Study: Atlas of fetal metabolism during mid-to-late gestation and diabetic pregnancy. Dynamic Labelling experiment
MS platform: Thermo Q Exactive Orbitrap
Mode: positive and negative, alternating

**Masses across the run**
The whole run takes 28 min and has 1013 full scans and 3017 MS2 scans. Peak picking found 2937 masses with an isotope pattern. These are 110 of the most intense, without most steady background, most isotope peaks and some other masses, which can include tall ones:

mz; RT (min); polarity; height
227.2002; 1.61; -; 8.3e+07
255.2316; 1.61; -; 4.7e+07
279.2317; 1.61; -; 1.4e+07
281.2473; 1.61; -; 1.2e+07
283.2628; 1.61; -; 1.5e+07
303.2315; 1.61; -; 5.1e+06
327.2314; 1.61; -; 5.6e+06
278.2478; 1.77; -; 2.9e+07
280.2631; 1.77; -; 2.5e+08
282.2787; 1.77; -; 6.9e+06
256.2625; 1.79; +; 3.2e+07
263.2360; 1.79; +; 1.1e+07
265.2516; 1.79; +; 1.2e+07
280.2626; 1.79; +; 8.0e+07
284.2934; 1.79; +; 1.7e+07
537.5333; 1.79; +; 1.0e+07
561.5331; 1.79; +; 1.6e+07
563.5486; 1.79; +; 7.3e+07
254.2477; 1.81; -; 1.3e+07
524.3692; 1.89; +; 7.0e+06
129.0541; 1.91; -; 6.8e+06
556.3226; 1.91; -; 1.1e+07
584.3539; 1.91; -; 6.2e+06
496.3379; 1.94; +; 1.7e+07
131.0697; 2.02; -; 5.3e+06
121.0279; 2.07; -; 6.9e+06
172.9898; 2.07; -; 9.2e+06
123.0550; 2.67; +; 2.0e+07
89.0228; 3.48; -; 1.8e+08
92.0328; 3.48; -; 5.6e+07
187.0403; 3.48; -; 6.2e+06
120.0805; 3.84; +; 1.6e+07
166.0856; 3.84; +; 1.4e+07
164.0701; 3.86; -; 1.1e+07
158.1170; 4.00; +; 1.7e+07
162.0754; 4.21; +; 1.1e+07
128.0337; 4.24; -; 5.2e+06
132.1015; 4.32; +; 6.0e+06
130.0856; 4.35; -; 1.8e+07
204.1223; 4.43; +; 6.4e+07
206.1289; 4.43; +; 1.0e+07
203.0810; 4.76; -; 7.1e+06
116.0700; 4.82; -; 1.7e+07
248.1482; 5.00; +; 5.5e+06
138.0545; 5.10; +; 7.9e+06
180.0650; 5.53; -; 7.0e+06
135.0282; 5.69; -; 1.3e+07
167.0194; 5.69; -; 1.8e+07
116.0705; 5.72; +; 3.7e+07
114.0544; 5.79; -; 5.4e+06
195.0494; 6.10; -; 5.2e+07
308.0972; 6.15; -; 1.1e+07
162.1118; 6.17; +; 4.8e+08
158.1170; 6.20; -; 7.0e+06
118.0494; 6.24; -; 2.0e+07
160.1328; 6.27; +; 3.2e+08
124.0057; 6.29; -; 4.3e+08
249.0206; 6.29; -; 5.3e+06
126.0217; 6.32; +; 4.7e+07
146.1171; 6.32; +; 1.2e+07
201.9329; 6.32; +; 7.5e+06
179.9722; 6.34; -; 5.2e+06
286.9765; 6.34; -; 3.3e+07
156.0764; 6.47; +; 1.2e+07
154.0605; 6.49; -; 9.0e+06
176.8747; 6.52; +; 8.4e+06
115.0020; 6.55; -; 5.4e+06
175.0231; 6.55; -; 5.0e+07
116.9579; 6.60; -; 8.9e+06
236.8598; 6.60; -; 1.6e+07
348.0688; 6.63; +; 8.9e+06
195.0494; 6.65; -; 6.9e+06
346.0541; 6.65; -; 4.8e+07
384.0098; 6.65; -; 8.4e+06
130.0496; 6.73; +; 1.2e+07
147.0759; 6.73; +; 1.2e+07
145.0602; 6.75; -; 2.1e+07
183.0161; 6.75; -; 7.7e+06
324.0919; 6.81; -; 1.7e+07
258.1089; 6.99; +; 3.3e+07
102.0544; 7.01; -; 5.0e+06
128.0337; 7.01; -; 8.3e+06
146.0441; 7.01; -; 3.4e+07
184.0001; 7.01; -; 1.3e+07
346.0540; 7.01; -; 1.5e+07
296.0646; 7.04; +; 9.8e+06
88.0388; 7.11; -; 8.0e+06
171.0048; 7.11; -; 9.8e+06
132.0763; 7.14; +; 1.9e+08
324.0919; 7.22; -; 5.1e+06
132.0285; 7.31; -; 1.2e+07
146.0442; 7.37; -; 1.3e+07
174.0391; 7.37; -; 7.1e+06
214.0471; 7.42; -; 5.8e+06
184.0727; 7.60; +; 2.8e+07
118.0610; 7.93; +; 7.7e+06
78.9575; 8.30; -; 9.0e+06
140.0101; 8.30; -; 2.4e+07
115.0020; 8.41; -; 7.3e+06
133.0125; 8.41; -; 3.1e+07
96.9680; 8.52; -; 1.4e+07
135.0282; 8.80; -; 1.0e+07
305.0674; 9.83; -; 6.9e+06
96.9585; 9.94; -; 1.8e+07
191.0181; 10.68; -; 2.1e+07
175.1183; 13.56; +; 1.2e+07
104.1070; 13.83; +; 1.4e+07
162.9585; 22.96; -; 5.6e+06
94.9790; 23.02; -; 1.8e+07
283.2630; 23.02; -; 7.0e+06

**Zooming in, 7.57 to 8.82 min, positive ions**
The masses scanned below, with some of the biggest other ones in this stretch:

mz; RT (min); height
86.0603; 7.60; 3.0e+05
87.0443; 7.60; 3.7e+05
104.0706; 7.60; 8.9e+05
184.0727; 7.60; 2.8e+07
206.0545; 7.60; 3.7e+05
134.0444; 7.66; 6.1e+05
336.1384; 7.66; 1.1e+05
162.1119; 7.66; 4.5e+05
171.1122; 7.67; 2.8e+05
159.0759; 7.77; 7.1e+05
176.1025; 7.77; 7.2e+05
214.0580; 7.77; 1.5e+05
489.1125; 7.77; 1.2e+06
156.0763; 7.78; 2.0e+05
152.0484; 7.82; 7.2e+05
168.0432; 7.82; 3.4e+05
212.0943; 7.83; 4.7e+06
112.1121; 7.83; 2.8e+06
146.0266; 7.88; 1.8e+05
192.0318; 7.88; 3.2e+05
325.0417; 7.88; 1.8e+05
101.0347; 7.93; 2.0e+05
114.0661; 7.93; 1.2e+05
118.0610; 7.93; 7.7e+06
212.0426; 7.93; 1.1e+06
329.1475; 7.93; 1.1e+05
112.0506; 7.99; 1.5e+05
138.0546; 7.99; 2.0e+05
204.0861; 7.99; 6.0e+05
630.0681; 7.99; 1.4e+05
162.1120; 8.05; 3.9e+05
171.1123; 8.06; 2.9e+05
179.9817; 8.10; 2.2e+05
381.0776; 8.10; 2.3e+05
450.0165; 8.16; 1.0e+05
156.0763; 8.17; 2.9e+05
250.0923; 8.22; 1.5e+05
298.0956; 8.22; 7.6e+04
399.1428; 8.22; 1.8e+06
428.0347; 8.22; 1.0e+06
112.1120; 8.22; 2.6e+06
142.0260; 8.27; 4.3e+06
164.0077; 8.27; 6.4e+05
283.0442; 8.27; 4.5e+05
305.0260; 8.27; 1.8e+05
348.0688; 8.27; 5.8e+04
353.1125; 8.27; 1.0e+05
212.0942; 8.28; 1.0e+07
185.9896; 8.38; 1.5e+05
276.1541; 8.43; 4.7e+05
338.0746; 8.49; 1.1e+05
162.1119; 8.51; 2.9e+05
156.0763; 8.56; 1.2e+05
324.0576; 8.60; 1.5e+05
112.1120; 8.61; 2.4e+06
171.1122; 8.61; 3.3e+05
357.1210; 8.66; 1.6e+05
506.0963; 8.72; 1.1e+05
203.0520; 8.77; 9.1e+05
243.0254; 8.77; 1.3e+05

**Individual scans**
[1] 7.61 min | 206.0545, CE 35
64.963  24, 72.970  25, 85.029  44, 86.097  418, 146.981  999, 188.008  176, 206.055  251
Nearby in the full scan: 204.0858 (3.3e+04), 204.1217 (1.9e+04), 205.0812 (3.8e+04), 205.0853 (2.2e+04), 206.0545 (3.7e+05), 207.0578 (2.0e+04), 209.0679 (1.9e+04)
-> [M+Na]+ of C5H14NO4P, probably Phosphocholine, C[N+](C)(C)CCOP(=O)([O-])O. (p = 0.88). Likely class: Organic phosphoric acids and derivatives.
Assigned peaks: m/z 86.097 C5H12N+ (loss of H2NaO4P); m/z 146.981 C2H5NaO4P+ (loss of C3H9N); m/z 206.055 C5H14NNaO4P+ (precursor)
Chance of each structure for C5H14NO4P [M+Na]+: Phosphocholine, C[N+](C)(C)CCOP(=O)([O-])O: 0.88; something else: 0.12

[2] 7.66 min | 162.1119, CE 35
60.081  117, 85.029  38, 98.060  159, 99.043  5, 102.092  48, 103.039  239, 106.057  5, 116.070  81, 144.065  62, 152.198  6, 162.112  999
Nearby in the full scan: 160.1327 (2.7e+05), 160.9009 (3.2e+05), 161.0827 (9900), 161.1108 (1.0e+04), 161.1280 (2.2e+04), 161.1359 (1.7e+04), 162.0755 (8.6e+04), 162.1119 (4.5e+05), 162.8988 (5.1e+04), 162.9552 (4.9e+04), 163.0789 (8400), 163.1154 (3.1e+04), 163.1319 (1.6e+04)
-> Composition C7H16NO3+; not identified further. (p = 1.00).
Assigned peaks: m/z 60.081 C3H10N+ (loss of C4H6O3); m/z 85.029 C4H5O2+; m/z 98.060 C5H8NO+; m/z 102.092 C5H12NO+ (loss of C2H4O2); m/z 103.039 C4H7O3+ (loss of C3H9N); m/z 116.070 C5H10NO2+ (loss of C2H6O); m/z 162.112 C7H16NO3+ (precursor)

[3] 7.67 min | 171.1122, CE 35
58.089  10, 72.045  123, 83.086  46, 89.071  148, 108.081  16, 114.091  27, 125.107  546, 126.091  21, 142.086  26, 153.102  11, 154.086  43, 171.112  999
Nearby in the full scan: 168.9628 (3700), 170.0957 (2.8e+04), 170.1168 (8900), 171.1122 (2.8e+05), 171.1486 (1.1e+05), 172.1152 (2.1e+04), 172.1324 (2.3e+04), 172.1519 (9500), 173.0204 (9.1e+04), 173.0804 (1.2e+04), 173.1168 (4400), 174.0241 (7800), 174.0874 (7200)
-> Composition C8H15N2O2+; not identified further. (p = 0.99).
Assigned peaks: m/z 72.045 C3H6NO+ (loss of C5H9NO); m/z 83.086 C6H11+ (loss of C2H4N2O2); m/z 89.071 C3H9N2O+ (loss of C5H6O); m/z 114.091 C6H12NO+ (loss of C2H3NO); m/z 125.107 C7H13N2+ (loss of CH2O2); m/z 142.086 C7H12NO2+ (loss of CH3N); m/z 154.086 C8H12NO2+ (loss of NH3); m/z 171.112 C8H15N2O2+ (precursor)

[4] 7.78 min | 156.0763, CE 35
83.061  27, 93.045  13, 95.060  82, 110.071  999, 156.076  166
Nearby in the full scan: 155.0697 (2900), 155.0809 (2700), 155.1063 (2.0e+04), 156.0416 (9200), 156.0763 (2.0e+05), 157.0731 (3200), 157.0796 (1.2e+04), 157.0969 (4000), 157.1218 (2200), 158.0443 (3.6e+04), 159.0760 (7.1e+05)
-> C6H9N3O2, seen as [M+H]+; assigned to histidine, NC(Cc1c[nH]cn1)C(=O)O. (p = 0.91). Likely class: Carboxylic acids and derivatives.
Assigned peaks: m/z 95.060 C5H7N2+ (loss of CH3NO2); m/z 110.071 C5H8N3+ histidine immonium; m/z 156.076 C6H10N3O2+ (precursor)
Chance of each structure for C6H9N3O2 [M+H]+: histidine, NC(Cc1c[nH]cn1)C(=O)O: 0.91; something else: 0.09

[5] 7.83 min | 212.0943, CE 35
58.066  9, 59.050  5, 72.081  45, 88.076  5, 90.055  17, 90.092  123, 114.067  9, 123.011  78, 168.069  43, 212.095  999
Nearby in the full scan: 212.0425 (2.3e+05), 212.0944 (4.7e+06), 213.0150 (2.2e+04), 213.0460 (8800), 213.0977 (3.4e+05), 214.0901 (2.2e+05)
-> Composition C7H18NO4S+; not identified further. (p = 1.00). Likely class: Organic sulfonic acids and derivatives.
Assigned peaks: m/z 58.066 C3H8N+ (loss of C4H10O4S); m/z 59.050 C3H7O+ (loss of C4H11NO3S); m/z 72.081 C4H10N+ (loss of C3H8O4S); m/z 88.076 C4H10NO+ (loss of C3H8O3S); m/z 90.055 C3H8NO2+ (loss of C4H10O2S); m/z 90.092 C4H12NO+ (loss of C3H6O3S); m/z 123.011 C3H7O3S+ (loss of C4H11NO); m/z 168.069 C5H14NO3S+ (loss of C2H4O); m/z 212.095 C7H18NO4S+ (precursor)

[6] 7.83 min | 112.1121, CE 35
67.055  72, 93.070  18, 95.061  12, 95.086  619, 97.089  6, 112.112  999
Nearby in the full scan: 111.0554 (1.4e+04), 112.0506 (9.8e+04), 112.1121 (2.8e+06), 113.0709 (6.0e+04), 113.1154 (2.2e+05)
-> Composition C7H14N+; not identified further. (p = 1.00).
Assigned peaks: m/z 67.055 C5H7+ (loss of C2H7N); m/z 95.086 C7H11+ (loss of NH3); m/z 112.112 C7H14N+ (precursor)

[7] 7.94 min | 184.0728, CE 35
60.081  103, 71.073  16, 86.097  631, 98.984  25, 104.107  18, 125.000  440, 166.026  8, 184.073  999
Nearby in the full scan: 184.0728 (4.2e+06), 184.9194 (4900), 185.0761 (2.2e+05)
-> This mass peaks at the same time as that of scan 1, and the two masses fit one molecule, C5H14NO4P, as [M+Na]+ there and [M+H]+ here. So this ion is probably C5H15NO4P+.
Assigned peaks: m/z 60.081 C3H10N+ (loss of C2H5O4P); m/z 86.097 C5H12N+ (loss of H3PO4); m/z 125.000 C2H6O4P+ (loss of C3H9N); m/z 184.073 C5H15NO4P+ (precursor)

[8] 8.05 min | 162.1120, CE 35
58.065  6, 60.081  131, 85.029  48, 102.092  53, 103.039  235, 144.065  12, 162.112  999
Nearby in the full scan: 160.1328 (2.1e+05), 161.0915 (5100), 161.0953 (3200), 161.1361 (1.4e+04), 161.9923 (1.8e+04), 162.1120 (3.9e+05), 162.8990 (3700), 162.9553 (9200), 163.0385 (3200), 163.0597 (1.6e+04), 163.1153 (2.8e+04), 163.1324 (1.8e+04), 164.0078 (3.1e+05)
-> Composition C7H16NO3+; not identified further. (p = 1.00).
Assigned peaks: m/z 60.081 C3H10N+ (loss of C4H6O3); m/z 85.029 C4H5O2+; m/z 102.092 C5H12NO+ (loss of C2H4O2); m/z 103.039 C4H7O3+ (loss of C3H9N); m/z 162.112 C7H16NO3+ (precursor)

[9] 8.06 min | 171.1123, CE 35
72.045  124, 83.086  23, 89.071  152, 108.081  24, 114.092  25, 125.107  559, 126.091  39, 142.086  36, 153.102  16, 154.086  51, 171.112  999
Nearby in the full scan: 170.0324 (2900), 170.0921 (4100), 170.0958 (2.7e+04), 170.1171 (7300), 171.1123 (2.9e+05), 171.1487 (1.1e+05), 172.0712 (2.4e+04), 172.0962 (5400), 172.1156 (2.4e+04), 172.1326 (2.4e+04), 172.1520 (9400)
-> Composition C8H15N2O2+; not identified further. (p = 0.99).
Assigned peaks: m/z 72.045 C3H6NO+ (loss of C5H9NO); m/z 83.086 C6H11+ (loss of C2H4N2O2); m/z 89.071 C3H9N2O+ (loss of C5H6O); m/z 108.081 C7H10N+ (loss of CH5NO2); m/z 114.092 C6H12NO+ (loss of C2H3NO); m/z 125.107 C7H13N2+ (loss of CH2O2); m/z 126.091 C7H12NO+ (loss of CH3NO); m/z 142.086 C7H12NO2+ (loss of CH3N); m/z 154.086 C8H12NO2+ (loss of NH3); m/z 171.112 C8H15N2O2+ (precursor)

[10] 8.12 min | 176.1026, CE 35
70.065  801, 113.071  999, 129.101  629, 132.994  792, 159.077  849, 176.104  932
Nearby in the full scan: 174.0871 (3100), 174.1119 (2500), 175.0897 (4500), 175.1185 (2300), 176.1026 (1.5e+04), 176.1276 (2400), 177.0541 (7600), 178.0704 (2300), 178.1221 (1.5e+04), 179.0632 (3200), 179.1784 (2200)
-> Ion C6H14N3O3+, likely [M+H]+ of C6H13N3O3; structure open. (p = 0.92). Likely class: Carboxylic acids and derivatives.
Assigned peaks: m/z 70.065 C4H8N+ (loss of C2H6N2O3); m/z 113.071 C5H9N2O+ (loss of CH5NO2); m/z 159.077 C6H11N2O3+ (loss of NH3); m/z 176.104 C6H14N3O3+ (precursor)
Chance of each structure for C6H13N3O3 [M+H]+: Citrulline, NC(=O)NCCCC(N)C(=O)O: 0.38; something else: 0.62

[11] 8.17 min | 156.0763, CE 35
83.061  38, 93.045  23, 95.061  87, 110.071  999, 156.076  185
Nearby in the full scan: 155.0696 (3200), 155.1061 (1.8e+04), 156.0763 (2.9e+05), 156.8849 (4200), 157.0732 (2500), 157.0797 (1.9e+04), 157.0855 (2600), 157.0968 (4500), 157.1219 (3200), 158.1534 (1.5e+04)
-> C6H9N3O2, seen as [M+H]+; assigned to histidine, NC(Cc1c[nH]cn1)C(=O)O. (p = 0.91). Likely class: Carboxylic acids and derivatives.
Assigned peaks: m/z 95.061 C5H7N2+ (loss of CH3NO2); m/z 110.071 C5H8N3+ histidine immonium; m/z 156.076 C6H10N3O2+ (precursor)
Chance of each structure for C6H9N3O2 [M+H]+: histidine, NC(Cc1c[nH]cn1)C(=O)O: 0.91; something else: 0.09

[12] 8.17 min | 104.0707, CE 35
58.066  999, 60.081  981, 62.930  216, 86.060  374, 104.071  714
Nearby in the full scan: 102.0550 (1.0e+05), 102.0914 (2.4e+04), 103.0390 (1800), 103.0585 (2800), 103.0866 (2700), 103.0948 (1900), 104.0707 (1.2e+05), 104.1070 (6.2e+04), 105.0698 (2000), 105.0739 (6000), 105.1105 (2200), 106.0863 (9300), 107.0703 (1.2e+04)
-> Composition C4H10NO2+; not identified further. (p = 0.93).
Assigned peaks: m/z 58.066 C3H8N+ (loss of CH2O2); m/z 60.081 C3H10N+ (loss of CO2); m/z 86.060 C4H8NO+ (loss of H2O); m/z 104.071 C4H10NO2+ (precursor)
Chance of each structure for C4H9NO2 [M+H]+: 2-(dimethylamino)-2-hydroxyacetaldehyde, CN(C)C(O)C=O: 0.08; N-Ethylglycine, CCNCC(=O)O: 0.05; something else: 0.87

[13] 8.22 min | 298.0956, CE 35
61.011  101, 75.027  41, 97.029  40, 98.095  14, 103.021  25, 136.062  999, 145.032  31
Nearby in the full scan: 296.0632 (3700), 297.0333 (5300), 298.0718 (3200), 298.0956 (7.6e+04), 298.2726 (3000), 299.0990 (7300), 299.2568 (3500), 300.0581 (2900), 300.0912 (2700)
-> Level 2: 5'-methylthioadenosine | C11H15N5O3S | [M+H]+ | C1(n2cnc3c(N)ncnc32)OC(CSC)C(O)C1O. Belongs to 5-deoxyribonucleosides.
Assigned peaks: m/z 61.011 C2H5S+; m/z 75.027 C3H7S+; m/z 97.029 C5H5O2+; m/z 103.021 C4H7OS+ (loss of C7H9N5O2); m/z 136.062 C5H6N5+ protonated adenine; m/z 145.032 C6H9O2S+ (loss of C5H7N5O)

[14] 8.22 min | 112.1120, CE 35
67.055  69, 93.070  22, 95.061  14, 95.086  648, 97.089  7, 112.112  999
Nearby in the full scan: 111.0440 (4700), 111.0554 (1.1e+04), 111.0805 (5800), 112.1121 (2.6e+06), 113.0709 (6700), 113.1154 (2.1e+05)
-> Composition C7H14N+; not identified further. (p = 1.00).
Assigned peaks: m/z 67.055 C5H7+ (loss of C2H7N); m/z 95.086 C7H11+ (loss of NH3); m/z 112.112 C7H14N+ (precursor)

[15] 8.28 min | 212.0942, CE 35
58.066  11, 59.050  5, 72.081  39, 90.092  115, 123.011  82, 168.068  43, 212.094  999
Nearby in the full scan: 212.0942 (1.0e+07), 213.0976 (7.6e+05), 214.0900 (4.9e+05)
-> Composition C7H18NO4S+; not identified further. (p = 1.00). Likely class: Organic sulfonic acids and derivatives.
Assigned peaks: m/z 58.066 C3H8N+ (loss of C4H10O4S); m/z 59.050 C3H7O+ (loss of C4H11NO3S); m/z 72.081 C4H10N+ (loss of C3H8O4S); m/z 90.092 C4H12NO+ (loss of C3H6O3S); m/z 123.011 C3H7O3S+ (loss of C4H11NO); m/z 168.068 C5H14NO3S+ (loss of C2H4O); m/z 212.094 C7H18NO4S+ (precursor)

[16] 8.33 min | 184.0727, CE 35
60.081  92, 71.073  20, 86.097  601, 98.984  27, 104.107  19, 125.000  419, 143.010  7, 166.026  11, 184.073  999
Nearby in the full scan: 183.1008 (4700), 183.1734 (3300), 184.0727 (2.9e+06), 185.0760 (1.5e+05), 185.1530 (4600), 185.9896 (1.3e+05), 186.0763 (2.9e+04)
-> This mass peaks at the same time as that of scan 1, and the two masses fit one molecule, C5H14NO4P, as [M+Na]+ there and [M+H]+ here. That would make the ion C5H15NO4P+.
Assigned peaks: m/z 60.081 C3H10N+ (loss of C2H5O4P); m/z 86.097 C5H12N+ (loss of H3PO4); m/z 98.984 H4O4P+ (loss of C5H11N); m/z 125.000 C2H6O4P+ (loss of C3H9N); m/z 184.073 C5H15NO4P+ (precursor)

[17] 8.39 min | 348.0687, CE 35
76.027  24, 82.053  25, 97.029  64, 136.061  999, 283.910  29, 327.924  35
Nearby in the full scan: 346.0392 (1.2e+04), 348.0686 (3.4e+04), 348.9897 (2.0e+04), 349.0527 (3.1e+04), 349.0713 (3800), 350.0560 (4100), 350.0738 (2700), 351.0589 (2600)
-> [M+H]+ of C10H14N5O7P: adenosine 5'-monophosphate, Nc1ncnc2c1ncn2C1OC(COP(=O)(O)O)C(O)C1O, or an isomer much like it. (p = 0.94). Likely class: Purine nucleotides.
Assigned peaks: m/z 97.029 C5H5O2+
Chance of each structure for C10H14N5O7P [M+H]+: adenosine 5'-monophosphate, Nc1ncnc2c1ncn2C1OC(COP(=O)(O)O)C(O)C1O: 0.44; 2'-Adenylic acid, Nc1ncnc2c1ncn2C1OC(CO)C(O)C1OP(=O)(O)O: 0.13; 3'-AMP, Nc1ncnc2c1ncn2C1OC(CO)C(OP(=O)(O)O)C1O: 0.11; something else: 0.32

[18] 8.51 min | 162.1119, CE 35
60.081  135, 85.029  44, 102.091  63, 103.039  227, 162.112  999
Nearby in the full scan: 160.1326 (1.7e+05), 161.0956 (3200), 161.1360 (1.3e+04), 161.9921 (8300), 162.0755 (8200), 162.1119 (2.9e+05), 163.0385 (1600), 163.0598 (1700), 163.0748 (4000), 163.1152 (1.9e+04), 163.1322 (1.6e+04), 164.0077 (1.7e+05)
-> Composition C7H16NO3+; not identified further. (p = 1.00).
Assigned peaks: m/z 60.081 C3H10N+ (loss of C4H6O3); m/z 85.029 C4H5O2+; m/z 102.091 C5H12NO+ (loss of C2H4O2); m/z 103.039 C4H7O3+ (loss of C3H9N); m/z 162.112 C7H16NO3+ (precursor)

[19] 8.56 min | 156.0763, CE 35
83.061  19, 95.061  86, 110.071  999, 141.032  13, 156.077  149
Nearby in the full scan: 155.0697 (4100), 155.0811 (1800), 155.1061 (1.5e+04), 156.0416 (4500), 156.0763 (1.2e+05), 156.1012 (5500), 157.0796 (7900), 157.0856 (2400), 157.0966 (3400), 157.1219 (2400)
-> C6H9N3O2, seen as [M+H]+; assigned to histidine, NC(Cc1c[nH]cn1)C(=O)O. (p = 0.95). Likely class: Carboxylic acids and derivatives.
Assigned peaks: m/z 95.061 C5H7N2+ (loss of CH3NO2); m/z 110.071 C5H8N3+ histidine immonium; m/z 156.077 C6H10N3O2+ (precursor)
Chance of each structure for C6H9N3O2 [M+H]+: histidine, NC(Cc1c[nH]cn1)C(=O)O: 0.95; something else: 0.05

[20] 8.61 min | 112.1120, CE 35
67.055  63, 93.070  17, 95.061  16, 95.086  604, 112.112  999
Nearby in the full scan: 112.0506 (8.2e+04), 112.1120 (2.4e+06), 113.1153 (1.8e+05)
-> Composition C7H14N+; not identified further. (p = 1.00).
Assigned peaks: m/z 67.055 C5H7+ (loss of C2H7N); m/z 95.086 C7H11+ (loss of NH3); m/z 112.112 C7H14N+ (precursor)

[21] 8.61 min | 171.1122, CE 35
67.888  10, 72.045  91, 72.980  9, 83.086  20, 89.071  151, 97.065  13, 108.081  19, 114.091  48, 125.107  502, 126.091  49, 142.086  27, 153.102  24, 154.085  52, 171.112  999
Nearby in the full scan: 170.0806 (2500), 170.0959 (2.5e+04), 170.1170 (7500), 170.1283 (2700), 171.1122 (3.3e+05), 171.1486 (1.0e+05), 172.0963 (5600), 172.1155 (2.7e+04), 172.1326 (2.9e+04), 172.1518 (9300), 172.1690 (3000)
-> Composition C8H15N2O2+; not identified further. (p = 0.99).
Assigned peaks: m/z 72.045 C3H6NO+ (loss of C5H9NO); m/z 83.086 C6H11+ (loss of C2H4N2O2); m/z 89.071 C3H9N2O+ (loss of C5H6O); m/z 114.091 C6H12NO+ (loss of C2H3NO); m/z 125.107 C7H13N2+ (loss of CH2O2); m/z 126.091 C7H12NO+ (loss of CH3NO); m/z 142.086 C7H12NO2+ (loss of CH3N); m/z 153.102 C8H13N2O+ (loss of H2O); m/z 154.085 C8H12NO2+ (loss of NH3); m/z 171.112 C8H15N2O2+ (precursor)

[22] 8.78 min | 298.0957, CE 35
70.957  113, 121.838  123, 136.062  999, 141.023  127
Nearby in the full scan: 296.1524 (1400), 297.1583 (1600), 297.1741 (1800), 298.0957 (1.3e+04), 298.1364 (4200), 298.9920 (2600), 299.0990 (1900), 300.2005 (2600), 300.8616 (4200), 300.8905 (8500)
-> Composition C11H16N5O3S+; not identified further. (p = 0.92).
Assigned peaks: m/z 136.062 C5H6N5+ (loss of C6H10O3S); m/z 141.023 C4H5N4S+ (loss of C7H11NO3)
Chance of each structure for C11H15N5O3S [M+H]+: 5'-methylthioadenosine, CSCC1OC(n2cnc3c(N)ncnc32)C(O)C1O: 0.32; CSC1C(O)C(CO)OC1n1cnc2c(N)ncnc21: 0.06; something else: 0.62

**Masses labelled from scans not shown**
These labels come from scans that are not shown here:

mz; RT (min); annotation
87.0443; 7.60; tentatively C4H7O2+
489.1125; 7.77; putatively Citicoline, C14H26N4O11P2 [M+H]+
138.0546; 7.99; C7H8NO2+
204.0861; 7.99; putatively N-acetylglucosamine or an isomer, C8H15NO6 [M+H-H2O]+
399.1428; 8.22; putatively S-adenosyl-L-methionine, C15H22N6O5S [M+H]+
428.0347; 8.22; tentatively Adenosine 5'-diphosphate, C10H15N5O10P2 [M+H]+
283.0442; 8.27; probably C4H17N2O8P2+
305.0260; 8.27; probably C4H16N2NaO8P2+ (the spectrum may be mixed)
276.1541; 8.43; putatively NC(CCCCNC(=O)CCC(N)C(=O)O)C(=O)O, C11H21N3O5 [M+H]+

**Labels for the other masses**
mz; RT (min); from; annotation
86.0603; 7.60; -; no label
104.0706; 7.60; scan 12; C4H10NO2+
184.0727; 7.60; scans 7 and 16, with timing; probably [M+H]+ of the molecule that gives 206.0545 (likely Phosphocholine)
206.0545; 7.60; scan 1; likely Phosphocholine, C5H14NO4P [M+Na]+
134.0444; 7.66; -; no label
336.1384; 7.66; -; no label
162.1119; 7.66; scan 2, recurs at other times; C7H16NO3+ (perhaps background, or a peak's tail)
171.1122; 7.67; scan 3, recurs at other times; C8H15N2O2+ (perhaps background, or a peak's tail)
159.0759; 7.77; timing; probably [M+H-NH3]+ of the molecule that gives 176.1025 (C6H13N3O3)
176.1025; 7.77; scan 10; probably C6H13N3O3 [M+H]+
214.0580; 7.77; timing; probably [M+K]+ of the molecule that gives 176.1025 (C6H13N3O3)
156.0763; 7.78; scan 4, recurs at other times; histidine, C6H9N3O2 [M+H]+ (perhaps background, or a peak's tail)
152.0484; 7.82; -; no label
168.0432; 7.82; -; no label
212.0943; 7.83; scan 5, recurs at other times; C7H18NO4S+ (perhaps background, or a peak's tail)
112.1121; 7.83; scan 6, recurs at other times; C7H14N+ (perhaps background, or a peak's tail)
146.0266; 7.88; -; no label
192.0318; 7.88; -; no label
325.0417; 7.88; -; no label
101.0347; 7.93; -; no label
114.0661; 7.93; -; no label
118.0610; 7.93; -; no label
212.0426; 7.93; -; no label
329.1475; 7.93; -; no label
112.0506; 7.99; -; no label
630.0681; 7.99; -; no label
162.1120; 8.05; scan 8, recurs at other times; C7H16NO3+ (perhaps background, or a peak's tail)
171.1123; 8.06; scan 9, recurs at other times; C8H15N2O2+ (perhaps background, or a peak's tail)
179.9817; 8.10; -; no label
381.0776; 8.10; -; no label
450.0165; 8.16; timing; probably [M+Na]+ of the molecule that gives 428.0347 (tentatively Adenosine 5'-diphosphate)
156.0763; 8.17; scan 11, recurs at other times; histidine, C6H9N3O2 [M+H]+ (perhaps background, or a peak's tail)
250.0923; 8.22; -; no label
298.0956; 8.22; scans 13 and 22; putatively 5'-methylthioadenosine, C11H15N5O3S [M+H]+
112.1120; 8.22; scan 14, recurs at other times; C7H14N+ (perhaps background, or a peak's tail)
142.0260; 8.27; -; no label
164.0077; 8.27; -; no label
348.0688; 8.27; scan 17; adenosine 5'-monophosphate or an isomer, C10H14N5O7P [M+H]+
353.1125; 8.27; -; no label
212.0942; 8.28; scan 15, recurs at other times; C7H18NO4S+ (perhaps background, or a peak's tail)
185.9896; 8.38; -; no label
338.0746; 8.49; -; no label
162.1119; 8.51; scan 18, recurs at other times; C7H16NO3+ (perhaps background, or a peak's tail)
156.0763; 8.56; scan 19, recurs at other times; histidine, C6H9N3O2 [M+H]+ (perhaps background, or a peak's tail)
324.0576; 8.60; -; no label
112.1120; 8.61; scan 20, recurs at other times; C7H14N+ (perhaps background, or a peak's tail)
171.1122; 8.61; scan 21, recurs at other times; C8H15N2O2+ (perhaps background, or a peak's tail)
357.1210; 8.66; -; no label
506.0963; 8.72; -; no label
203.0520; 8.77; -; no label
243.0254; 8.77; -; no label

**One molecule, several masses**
- At 7.60 min, 2 masses probably come from one molecule, likely Phosphocholine (C5H14NO4P): 206.0545 [M+Na]+ and 184.0727 [M+H]+.
- At 7.77 min, 3 masses probably come from one molecule, C6H13N3O3: 176.1025 [M+H]+, 214.0580 [M+K]+ and 159.0759 [M+H-NH3]+.
- At 8.22 min, 2 masses probably come from one molecule, tentatively Adenosine 5'-diphosphate (C10H15N5O10P2): 428.0347 [M+H]+ and 450.0165 [M+Na]+.